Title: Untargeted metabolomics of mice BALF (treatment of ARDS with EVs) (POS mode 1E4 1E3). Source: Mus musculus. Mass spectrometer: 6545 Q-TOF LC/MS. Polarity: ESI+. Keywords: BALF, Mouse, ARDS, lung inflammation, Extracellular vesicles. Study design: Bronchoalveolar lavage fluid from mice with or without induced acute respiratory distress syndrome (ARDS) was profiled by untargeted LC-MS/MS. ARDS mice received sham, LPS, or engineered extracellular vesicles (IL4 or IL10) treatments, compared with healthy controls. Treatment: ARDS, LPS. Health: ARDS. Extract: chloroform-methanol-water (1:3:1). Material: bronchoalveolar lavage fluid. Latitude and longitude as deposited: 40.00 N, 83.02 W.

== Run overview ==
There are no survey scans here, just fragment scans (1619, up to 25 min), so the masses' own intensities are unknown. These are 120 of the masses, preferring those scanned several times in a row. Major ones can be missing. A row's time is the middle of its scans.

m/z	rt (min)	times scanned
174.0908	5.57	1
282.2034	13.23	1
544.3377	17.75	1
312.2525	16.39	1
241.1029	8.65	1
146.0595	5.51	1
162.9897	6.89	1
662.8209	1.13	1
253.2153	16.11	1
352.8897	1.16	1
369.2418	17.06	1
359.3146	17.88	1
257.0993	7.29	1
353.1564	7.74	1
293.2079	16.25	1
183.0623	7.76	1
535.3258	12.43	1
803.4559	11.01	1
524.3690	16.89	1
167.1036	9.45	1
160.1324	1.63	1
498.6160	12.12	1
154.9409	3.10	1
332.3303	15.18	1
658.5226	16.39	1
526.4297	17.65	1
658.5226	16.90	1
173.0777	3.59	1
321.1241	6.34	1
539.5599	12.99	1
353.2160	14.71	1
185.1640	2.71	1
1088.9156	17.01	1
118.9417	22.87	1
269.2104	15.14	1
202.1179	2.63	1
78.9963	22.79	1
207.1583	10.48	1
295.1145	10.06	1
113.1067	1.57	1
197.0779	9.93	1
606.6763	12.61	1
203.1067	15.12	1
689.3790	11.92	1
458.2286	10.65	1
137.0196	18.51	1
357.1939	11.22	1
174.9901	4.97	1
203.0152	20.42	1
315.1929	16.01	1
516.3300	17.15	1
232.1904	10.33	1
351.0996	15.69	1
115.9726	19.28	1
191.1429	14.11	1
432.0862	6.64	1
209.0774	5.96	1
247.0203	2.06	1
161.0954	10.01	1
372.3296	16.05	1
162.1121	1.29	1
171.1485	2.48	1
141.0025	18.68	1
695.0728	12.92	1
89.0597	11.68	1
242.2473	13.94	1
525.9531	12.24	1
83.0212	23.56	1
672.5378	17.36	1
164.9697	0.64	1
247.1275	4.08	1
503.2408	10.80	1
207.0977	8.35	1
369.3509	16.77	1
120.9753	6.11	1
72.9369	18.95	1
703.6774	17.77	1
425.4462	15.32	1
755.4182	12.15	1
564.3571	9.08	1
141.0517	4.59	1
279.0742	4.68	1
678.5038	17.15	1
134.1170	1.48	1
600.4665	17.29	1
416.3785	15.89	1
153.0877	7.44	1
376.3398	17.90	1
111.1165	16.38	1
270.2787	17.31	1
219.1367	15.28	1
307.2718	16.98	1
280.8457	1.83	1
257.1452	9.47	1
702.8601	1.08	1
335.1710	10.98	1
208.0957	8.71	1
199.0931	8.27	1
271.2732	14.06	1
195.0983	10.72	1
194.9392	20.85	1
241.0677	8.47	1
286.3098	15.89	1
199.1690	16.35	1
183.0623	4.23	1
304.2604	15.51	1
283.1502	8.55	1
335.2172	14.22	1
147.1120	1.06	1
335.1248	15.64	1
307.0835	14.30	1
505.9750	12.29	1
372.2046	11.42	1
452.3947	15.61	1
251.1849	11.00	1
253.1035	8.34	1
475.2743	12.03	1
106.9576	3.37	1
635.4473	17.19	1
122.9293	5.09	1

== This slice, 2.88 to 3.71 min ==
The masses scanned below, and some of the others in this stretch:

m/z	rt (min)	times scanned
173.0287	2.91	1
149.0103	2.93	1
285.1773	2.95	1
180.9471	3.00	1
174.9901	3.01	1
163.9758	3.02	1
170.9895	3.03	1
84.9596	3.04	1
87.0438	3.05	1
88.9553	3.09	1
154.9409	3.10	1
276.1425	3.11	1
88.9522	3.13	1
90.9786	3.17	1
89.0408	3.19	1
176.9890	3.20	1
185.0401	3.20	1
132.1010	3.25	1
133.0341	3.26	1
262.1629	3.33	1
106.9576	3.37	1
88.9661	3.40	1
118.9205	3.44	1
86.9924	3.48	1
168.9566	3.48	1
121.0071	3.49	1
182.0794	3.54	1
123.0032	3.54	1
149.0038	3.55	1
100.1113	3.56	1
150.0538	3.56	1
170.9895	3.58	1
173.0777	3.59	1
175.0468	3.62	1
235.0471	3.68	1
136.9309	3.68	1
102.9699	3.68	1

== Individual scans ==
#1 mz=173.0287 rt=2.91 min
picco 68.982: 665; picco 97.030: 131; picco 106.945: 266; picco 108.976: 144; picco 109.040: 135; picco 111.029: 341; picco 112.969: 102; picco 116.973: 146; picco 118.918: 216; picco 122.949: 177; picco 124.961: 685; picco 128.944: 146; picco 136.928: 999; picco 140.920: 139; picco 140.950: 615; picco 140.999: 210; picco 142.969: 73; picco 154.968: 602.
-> Likely inorganic or metal-containing ion.

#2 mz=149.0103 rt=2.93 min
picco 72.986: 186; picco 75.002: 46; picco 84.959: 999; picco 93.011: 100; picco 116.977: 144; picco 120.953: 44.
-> Likely inorganic or metal-containing ion.

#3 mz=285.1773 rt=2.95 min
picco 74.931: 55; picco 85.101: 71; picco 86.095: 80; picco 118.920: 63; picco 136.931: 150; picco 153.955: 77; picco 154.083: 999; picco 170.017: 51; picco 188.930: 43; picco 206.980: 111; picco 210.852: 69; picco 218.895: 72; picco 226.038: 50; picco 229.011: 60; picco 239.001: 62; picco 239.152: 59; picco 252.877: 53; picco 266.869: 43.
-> Ion formula probably C12H26N2NaO4+.
Fragment ions: 85.101 C6H13+ | 154.083 C6H13NNaO2+

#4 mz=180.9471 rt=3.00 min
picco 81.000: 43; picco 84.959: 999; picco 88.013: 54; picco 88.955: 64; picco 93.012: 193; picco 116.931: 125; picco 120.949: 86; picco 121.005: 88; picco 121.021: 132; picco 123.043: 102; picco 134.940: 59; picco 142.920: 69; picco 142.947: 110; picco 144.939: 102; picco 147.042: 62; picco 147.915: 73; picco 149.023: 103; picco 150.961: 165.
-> Likely inorganic or metal-containing ion.

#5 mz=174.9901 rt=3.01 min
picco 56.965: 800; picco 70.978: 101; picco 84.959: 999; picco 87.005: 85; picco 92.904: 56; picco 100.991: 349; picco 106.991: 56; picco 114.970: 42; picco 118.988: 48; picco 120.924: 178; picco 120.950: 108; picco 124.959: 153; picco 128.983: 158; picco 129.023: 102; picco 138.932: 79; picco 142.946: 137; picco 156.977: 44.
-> Likely inorganic or metal-containing ion.

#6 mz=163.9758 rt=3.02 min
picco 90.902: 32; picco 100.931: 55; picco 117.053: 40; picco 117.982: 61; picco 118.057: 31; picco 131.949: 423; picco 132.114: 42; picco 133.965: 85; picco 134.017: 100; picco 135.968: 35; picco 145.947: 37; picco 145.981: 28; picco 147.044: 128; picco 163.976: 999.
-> Likely inorganic or metal-containing ion. A better scan would help confirm this.

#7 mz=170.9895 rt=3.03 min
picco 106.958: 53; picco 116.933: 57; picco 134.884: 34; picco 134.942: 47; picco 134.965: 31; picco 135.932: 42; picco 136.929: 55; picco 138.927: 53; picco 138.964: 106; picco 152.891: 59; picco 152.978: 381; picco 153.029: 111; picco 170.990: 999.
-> Tentatively dihydroxyfumaric acid, O=C(O)C(O)=C(O)C(=O)O (C4H4O6, [M+Na]+). A better scan would help confirm this.
Chance of each structure for C4H4O6 [M+Na]+: dihydroxyfumaric acid, O=C(O)C(O)=C(O)C(=O)O (0.58) | not listed (0.42)
Fragment ions: 138.964 C3NaO5+ loss of CH4O | 152.978 C4H2NaO5+ loss of H2O | 170.990 C4H4NaO6+ precursor

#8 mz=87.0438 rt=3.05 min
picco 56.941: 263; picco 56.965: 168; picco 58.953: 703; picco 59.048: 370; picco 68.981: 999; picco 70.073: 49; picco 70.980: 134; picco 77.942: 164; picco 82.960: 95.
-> Ion formula probably C4H7O2+. Some main peaks are unassigned, so the spectrum may be mixed.

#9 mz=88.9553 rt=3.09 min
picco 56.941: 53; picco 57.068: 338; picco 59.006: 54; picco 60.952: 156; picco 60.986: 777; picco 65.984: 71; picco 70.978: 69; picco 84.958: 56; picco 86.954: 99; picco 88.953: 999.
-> Likely inorganic or metal-containing ion.

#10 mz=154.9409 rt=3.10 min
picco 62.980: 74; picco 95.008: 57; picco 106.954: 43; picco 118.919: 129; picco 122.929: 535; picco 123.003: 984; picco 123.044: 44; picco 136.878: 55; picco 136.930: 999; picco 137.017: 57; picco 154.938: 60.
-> Likely inorganic or metal-containing ion. A better scan would help confirm this.

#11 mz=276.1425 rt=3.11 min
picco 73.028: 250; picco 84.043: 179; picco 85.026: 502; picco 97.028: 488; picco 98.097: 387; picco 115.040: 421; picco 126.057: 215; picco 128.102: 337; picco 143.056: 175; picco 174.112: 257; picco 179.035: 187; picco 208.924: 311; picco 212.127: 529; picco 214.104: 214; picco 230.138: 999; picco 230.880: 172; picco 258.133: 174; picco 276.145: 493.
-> The ion is C12H22NO6+. Likely class: Carboxylic acids and derivatives.
Fragment ions: 73.028 C3H5O2+ | 84.043 C4H6NO+ | 97.028 C5H5O2+ | 98.097 C6H12N+ | 115.040 C8H5N+• | 174.112 C8H16NO3+ | 212.127 C11H18NO3+ loss of CH2O2 + H2O | 230.138 C11H20NO4+ loss of CH2O2 | 258.133 C12H20NO5+ loss of H2O | 276.145 C12H22NO6+ precursor

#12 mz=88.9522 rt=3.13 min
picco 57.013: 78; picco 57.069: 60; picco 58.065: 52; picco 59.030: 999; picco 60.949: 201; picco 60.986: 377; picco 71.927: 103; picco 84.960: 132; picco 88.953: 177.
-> Likely inorganic or metal-containing ion. A better scan would help confirm this.

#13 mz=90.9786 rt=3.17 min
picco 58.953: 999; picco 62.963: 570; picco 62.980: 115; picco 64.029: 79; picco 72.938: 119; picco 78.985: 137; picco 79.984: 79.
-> Likely salt cluster ion.

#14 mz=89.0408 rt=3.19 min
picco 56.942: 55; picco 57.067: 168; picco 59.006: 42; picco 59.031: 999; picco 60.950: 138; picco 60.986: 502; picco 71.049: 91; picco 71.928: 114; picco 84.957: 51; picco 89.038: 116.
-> Mass differences fit CH2O to 59.031.

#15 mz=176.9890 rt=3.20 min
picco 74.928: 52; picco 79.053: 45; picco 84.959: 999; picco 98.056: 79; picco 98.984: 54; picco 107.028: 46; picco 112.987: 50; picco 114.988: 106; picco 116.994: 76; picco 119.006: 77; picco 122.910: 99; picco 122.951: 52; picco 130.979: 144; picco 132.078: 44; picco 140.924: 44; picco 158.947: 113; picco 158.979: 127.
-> Likely inorganic or metal-containing ion.

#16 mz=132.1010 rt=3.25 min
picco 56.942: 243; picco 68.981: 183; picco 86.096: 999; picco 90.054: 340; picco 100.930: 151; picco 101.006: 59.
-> C6H14NO2+; most likely C6H13NO2 as [M+H]+. No structure assigned.
Fragment ions: 86.096 C5H12N+ loss of CH2O2 | 90.054 C3H8NO2+ loss of C3H6

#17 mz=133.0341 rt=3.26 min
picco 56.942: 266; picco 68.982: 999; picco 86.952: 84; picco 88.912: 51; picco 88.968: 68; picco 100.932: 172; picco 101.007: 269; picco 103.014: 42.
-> Likely magnesium adduct ion: MgC3H9O4+.

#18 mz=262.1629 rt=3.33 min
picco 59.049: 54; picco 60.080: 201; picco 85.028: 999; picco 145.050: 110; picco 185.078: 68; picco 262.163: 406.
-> acylcarnitine; CAR 5:0;O; C12H23NO5; [M+H]+. Only the carbons, unsaturation and extra oxygens of the chain are known.
Fragment ions: 59.049 C3H7O+ | 60.080 C3H10N+ | 85.028 C4H5O2+ | 145.050 C6H9O4+ | 262.163 C12H24NO5+ precursor

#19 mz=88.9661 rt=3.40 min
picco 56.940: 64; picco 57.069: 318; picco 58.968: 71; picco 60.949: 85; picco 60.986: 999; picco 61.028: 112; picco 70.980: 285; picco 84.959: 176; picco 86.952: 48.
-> Likely inorganic or metal-containing ion.

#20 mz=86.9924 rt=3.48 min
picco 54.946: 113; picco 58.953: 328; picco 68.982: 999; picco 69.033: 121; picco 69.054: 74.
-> Likely inorganic or metal-containing ion.

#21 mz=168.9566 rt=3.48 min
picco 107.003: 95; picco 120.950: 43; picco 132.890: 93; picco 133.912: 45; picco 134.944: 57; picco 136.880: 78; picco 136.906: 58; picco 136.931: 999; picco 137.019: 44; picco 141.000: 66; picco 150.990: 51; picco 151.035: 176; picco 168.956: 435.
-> Likely inorganic or metal-containing ion.

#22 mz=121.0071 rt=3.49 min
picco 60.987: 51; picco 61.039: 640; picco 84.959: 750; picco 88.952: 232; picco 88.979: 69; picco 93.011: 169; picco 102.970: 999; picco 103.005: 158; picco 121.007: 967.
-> Likely inorganic or metal-containing ion.

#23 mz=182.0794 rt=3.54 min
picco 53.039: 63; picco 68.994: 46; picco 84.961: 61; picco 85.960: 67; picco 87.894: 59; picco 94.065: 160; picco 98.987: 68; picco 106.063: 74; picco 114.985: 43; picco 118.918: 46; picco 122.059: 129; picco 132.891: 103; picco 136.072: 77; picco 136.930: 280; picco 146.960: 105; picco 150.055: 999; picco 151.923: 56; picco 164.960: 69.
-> C9H12NO3+; most likely C9H11NO3 as [M+H]+. No structure assigned.
Chance of each structure for C9H11NO3 [M+H]+: 3-hydroxy-5-(methoxymethyl)-2-methylpyridine-4-carbaldehyde, COCc1cnc(C)c(O)c1C=O (0.17) | not listed (0.83)
Fragment ions: 53.039 C4H5+ | 94.065 C6H8N+ loss of C3H4O3 | 122.059 C7H8NO+ loss of C2H4O2 | 150.055 C8H8NO2+ loss of CH4O

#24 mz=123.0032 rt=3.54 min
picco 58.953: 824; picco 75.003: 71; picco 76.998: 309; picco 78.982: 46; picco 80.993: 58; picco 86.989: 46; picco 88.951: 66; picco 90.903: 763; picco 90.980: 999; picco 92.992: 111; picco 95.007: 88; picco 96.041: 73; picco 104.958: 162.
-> Likely inorganic or metal-containing ion. A better scan would help confirm this.

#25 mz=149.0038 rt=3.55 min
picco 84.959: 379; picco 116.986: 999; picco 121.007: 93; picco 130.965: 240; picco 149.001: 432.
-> Likely inorganic or metal-containing ion.

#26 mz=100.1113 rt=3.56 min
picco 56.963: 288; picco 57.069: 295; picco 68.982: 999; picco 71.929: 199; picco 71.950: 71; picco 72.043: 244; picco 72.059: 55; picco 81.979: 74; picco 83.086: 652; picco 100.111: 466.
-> The ion is C6H14N+.

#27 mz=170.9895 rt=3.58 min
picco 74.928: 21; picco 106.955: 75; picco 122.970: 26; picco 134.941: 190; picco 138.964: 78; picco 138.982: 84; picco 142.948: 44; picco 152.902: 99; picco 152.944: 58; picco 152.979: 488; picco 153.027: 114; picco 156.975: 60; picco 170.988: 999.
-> C4H4NaO6+; most likely C4H4O6 as [M+Na]+. No structure assigned.

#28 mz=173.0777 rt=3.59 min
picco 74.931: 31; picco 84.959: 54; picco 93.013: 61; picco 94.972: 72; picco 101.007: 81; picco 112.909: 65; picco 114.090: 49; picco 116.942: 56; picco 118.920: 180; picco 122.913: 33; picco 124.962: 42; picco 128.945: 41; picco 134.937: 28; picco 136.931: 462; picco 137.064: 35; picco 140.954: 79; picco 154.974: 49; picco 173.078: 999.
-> Likely inorganic or metal-containing ion. A better scan would help confirm this.

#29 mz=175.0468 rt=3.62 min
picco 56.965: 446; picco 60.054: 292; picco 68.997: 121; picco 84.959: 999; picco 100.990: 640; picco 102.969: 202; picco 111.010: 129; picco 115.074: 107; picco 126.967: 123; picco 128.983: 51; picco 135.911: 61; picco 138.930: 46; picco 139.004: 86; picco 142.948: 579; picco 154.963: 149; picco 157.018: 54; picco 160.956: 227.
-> Ion formula probably C7H8N2NaO2+. This ion alone may not settle the call. Some main peaks are unassigned, so the spectrum may be mixed.

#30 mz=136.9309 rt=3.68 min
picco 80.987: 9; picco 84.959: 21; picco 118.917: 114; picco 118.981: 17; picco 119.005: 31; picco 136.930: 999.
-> Likely inorganic or metal-containing ion. A better scan would help confirm this.

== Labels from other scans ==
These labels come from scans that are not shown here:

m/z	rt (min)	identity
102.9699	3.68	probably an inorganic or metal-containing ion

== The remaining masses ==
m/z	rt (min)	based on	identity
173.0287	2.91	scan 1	probably an inorganic or metal-containing ion
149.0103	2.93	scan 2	probably an inorganic or metal-containing ion
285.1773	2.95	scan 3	tentatively C12H26N2NaO4+
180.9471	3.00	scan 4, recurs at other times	probably an inorganic or metal-containing ion (perhaps background, or a peak's tail)
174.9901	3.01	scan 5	probably an inorganic or metal-containing ion
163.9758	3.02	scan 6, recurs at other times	probably an inorganic or metal-containing ion (perhaps background, or a peak's tail)
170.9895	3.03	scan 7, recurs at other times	tentatively dihydroxyfumaric acid, C4H4O6 [M+Na]+ (perhaps background, or a peak's tail)
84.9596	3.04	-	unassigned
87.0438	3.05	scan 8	tentatively C4H7O2+ (the spectrum may be mixed)
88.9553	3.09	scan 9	probably an inorganic or metal-containing ion
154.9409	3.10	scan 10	probably an inorganic or metal-containing ion
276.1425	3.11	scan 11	C12H22NO6+
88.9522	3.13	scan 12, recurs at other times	probably an inorganic or metal-containing ion (perhaps background, or a peak's tail)
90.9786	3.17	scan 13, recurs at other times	probably a salt cluster ion (perhaps background, or a peak's tail)
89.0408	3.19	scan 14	unassigned
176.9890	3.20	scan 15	probably an inorganic or metal-containing ion
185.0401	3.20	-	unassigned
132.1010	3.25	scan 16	probably C6H13NO2 [M+H]+
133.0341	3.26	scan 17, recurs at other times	probably a magnesium adduct ion (perhaps background, or a peak's tail)
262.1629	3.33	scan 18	CAR 5:0;O, C12H23NO5 [M+H]+
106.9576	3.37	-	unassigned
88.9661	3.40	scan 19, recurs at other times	probably an inorganic or metal-containing ion (perhaps background, or a peak's tail)
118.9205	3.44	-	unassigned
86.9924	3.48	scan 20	probably an inorganic or metal-containing ion
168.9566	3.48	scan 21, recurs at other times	probably an inorganic or metal-containing ion (perhaps background, or a peak's tail)
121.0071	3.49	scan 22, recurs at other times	probably an inorganic or metal-containing ion (perhaps background, or a peak's tail)
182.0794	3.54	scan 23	probably C9H11NO3 [M+H]+
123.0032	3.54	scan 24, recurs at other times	probably an inorganic or metal-containing ion (perhaps background, or a peak's tail)
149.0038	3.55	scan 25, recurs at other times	probably an inorganic or metal-containing ion (perhaps background, or a peak's tail)
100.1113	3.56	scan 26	probably C6H14N+
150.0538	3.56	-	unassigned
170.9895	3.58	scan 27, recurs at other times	probably C4H4O6 [M+Na]+ (perhaps background, or a peak's tail)
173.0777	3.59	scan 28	probably an inorganic or metal-containing ion
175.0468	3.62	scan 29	tentatively C7H8N2NaO2+ (the spectrum may be mixed)
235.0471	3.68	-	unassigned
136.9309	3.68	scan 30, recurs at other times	probably an inorganic or metal-containing ion (perhaps background, or a peak's tail)